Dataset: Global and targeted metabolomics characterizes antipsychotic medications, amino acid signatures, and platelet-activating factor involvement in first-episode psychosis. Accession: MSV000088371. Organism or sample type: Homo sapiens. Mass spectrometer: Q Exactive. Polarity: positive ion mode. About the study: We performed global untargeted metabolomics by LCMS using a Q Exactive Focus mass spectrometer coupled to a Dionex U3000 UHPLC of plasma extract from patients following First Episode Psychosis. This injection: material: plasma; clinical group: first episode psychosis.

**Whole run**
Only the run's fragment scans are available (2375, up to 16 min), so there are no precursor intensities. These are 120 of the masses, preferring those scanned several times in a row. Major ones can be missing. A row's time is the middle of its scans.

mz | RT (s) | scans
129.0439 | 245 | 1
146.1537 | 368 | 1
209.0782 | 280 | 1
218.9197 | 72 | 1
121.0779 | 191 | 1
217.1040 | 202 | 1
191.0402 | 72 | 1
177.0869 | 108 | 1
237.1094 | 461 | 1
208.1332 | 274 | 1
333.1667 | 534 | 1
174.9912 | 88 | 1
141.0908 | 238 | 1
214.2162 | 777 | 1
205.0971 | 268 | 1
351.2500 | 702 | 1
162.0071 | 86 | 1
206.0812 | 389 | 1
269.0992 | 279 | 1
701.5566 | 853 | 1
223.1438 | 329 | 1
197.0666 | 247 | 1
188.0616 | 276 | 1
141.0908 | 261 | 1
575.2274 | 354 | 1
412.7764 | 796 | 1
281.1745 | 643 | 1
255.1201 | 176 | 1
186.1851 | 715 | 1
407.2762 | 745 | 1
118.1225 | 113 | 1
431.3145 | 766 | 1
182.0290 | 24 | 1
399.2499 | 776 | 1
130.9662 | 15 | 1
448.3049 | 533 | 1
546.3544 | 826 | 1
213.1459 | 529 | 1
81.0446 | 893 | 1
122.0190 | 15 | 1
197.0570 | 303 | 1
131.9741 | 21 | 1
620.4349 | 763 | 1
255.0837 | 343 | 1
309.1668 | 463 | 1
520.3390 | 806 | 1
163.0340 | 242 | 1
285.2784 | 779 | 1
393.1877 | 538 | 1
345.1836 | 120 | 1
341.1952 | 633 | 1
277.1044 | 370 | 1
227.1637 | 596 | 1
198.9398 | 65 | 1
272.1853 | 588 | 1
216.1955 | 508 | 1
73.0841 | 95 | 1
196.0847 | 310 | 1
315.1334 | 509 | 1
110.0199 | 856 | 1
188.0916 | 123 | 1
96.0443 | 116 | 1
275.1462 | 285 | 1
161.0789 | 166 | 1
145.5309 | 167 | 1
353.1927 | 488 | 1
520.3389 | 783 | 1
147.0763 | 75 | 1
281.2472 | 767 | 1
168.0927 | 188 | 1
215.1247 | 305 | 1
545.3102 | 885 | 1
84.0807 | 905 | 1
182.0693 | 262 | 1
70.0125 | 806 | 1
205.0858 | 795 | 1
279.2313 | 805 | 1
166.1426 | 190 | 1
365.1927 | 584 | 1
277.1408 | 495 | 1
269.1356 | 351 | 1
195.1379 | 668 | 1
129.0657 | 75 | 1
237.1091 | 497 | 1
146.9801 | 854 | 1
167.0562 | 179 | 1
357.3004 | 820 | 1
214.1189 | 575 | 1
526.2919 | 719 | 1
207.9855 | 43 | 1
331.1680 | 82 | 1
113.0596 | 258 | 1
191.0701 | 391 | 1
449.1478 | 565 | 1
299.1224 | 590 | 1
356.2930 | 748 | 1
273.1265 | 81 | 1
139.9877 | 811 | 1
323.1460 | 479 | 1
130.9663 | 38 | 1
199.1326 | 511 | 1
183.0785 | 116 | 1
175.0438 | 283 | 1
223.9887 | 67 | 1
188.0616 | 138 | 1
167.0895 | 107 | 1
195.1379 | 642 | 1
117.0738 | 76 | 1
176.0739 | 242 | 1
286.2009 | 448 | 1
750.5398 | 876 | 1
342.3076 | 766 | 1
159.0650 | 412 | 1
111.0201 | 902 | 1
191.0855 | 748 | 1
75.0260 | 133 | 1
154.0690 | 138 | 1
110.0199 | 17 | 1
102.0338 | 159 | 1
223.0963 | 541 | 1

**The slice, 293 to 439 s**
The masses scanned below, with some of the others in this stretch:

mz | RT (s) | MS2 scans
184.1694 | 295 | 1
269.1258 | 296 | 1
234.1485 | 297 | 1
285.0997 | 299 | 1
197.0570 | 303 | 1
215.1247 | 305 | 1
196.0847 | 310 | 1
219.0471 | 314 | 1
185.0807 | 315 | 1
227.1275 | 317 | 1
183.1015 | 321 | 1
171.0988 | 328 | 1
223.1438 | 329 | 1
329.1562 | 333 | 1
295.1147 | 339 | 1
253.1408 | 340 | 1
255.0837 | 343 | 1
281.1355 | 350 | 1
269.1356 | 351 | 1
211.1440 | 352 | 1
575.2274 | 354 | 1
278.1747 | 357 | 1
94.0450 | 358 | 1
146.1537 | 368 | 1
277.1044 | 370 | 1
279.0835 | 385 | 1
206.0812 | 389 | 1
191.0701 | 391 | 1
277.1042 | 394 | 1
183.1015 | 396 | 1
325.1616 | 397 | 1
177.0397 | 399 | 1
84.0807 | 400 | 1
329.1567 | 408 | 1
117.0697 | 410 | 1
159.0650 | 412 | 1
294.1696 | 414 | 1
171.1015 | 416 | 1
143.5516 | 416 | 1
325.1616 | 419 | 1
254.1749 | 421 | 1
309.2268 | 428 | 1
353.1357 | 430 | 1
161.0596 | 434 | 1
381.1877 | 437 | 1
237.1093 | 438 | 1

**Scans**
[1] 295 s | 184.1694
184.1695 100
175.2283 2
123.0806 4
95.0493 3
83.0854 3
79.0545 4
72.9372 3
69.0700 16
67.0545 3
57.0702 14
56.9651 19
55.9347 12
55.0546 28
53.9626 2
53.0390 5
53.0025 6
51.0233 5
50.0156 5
Ion formula C11H22NO+; adduct and structure open.

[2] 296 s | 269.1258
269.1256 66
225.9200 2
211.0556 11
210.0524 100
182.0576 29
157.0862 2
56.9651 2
Mass differences fit C3H9N to 210.0524. Likely Hypaphorine, C[N+](C)(C)C(Cc1c[nH]c2ccccc12)C(=O)O (C14H18N2O2, [M+Na]+).
Chance of each structure: 81% Hypaphorine, C[N+](C)(C)C(Cc1c[nH]c2ccccc12)C(=O)O as [M+Na]+; 7% 3-(1H-indol-3-yl)-2-(propylamino)propanoic acid, CCCNC(Cc1c[nH]c2ccccc12)C(=O)O as [M+Na]+; 12% something else

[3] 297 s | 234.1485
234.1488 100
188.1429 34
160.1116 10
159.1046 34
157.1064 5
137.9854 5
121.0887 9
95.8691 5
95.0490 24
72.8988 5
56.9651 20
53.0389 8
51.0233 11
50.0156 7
Ion formula C14H20NO2+; adduct and structure open.

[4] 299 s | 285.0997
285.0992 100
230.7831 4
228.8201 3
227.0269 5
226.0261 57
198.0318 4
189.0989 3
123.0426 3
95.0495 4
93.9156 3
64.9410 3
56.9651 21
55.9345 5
Elutes with scan 2, and the two masses fit one molecule, C14H18N2O2, as [M+Na]+ there and [M+K]+ here. So this ion is probably C14H18KN2O2+.

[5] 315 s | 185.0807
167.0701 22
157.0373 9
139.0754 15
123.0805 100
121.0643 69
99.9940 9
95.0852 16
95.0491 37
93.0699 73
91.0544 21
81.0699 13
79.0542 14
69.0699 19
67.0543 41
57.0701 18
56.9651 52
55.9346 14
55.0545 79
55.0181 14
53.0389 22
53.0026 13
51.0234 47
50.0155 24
C9H13O4+; most likely C9H12O4 as [M+H]+. No structure assigned.

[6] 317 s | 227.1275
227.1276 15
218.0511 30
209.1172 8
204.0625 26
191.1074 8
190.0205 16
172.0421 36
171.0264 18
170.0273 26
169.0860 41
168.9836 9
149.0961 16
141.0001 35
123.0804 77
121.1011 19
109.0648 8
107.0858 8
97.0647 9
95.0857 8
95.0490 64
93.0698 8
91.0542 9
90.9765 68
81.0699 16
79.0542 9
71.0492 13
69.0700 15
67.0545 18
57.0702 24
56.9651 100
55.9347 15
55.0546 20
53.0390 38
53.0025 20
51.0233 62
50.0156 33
Mass differences fit C6H10O4 to 81.0699. C12H19O4+; most likely C12H18O4 as [M+H]+. No structure assigned.

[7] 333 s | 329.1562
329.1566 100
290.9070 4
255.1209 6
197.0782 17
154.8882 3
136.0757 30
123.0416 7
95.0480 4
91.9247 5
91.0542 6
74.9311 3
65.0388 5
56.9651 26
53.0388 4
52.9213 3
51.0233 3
Small ions: 91.0542 C7H7+, 65.0388 C5H5+, 53.0388 C4H5+, 51.0233 C4H3+. Possible markers: 91.0542 (benzyl or tropylium).

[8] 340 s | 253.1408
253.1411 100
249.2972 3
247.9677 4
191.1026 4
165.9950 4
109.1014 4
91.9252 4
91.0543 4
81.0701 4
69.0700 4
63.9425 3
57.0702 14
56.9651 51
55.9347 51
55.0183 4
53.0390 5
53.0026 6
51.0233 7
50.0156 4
Small ions: 109.1014 C8H13+, 81.0701 C6H9+, 57.0702 C4H9+, 53.0390 C4H5+, 51.0233 C4H3+.

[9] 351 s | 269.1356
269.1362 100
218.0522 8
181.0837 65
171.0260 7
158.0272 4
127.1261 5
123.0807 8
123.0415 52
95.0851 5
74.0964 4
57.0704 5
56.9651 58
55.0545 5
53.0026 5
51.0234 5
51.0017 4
Tentative composition C12H22NaO5+.

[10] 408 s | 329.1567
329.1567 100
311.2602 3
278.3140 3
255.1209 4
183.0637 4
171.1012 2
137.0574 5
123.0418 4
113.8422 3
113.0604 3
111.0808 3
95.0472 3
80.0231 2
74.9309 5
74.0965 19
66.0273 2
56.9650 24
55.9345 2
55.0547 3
Small ions: 113.0604 C6H9O2+, 111.0808 C7H11O+, 74.0965 C4H12N+, 55.0547 C4H7+.

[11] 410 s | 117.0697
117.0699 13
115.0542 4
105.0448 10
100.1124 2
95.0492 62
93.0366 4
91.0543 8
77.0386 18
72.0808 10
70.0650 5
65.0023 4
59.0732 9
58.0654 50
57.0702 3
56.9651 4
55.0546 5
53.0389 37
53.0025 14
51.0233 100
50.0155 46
Ion formula C9H9+; adduct and structure open.

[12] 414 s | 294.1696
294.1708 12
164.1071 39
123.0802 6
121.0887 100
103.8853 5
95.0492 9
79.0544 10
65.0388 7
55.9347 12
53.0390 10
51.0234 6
Tentative composition C16H24NO4+.

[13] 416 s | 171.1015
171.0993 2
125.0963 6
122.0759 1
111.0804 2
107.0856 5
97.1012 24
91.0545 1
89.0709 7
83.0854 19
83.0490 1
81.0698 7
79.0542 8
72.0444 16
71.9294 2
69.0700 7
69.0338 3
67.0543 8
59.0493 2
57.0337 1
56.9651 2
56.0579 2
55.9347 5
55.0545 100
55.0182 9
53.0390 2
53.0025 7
Ion formula C9H15O3+; adduct and structure open.

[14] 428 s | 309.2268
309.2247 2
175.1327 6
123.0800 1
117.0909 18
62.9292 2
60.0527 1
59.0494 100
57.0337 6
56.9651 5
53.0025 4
C15H33O6+; most likely C15H32O6 as [M+H]+. No structure assigned. Class: Organooxygen compounds.
Chance of each structure for C15H32O6 [M+H]+: 28% PPG (5), CC(O)COC(C)COC(C)COC(C)COC(C)CO; 8% CC(O)COCC(C)OC(C)COCC(C)OC(C)CO; 4% CC(O)COC(C)COCC(C)OCC(C)OCC(C)O; 3% OCCCOCCCOCCCOCCCOCCCO; 57% something else

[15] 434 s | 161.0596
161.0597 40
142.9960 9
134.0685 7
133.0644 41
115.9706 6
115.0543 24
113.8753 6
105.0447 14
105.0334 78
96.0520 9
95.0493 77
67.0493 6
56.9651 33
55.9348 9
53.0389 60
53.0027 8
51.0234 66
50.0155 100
Ion formula C10H9O2+; adduct and structure open.

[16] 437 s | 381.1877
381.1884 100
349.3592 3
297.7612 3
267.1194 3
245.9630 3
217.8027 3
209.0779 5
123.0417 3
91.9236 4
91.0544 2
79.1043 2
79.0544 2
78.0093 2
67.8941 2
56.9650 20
Small ions: 91.0544 C7H7+, 79.0544 C6H7+.

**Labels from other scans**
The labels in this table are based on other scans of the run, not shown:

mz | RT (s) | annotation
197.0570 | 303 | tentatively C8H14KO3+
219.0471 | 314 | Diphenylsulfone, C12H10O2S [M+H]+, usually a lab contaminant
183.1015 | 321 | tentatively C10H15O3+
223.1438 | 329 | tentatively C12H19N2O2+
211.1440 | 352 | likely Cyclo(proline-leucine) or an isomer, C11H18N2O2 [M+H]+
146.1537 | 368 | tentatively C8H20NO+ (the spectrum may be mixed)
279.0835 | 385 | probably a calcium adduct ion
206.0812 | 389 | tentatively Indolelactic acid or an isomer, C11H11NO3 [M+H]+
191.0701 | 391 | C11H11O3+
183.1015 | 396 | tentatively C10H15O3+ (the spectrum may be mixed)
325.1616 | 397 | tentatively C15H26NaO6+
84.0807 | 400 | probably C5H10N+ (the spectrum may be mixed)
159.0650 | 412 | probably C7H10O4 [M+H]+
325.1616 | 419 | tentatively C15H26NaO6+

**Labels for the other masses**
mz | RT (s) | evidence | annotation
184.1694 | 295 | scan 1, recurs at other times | C11H22NO+ (perhaps background, or a peak's tail)
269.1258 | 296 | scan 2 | likely Hypaphorine, C14H18N2O2 [M+Na]+
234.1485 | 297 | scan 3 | C14H20NO2+
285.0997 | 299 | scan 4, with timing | probably [M+K]+ of the molecule that gives 269.1258 (likely Hypaphorine)
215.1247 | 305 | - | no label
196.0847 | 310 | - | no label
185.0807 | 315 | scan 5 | probably C9H12O4 [M+H]+
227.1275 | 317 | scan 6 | probably C12H18O4 [M+H]+
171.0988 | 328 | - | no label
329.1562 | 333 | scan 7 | no label
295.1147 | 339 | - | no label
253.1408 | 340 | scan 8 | no label
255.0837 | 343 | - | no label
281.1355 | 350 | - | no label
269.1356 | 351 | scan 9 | tentatively C12H22NaO5+
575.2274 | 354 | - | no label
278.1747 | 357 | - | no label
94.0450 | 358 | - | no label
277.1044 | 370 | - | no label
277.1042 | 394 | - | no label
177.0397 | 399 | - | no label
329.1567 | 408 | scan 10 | no label
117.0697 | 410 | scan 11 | C9H9+
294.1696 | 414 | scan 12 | tentatively C16H24NO4+
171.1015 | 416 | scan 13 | C9H15O3+
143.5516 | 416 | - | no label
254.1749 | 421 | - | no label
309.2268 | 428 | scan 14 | probably C15H32O6 [M+H]+
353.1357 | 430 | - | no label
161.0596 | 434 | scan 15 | C10H9O2+
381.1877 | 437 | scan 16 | no label
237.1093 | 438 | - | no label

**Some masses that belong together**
- At 296 s, 2 masses probably come from one molecule, likely Hypaphorine (C14H18N2O2): 269.1258 [M+Na]+ and 285.0997 [M+K]+.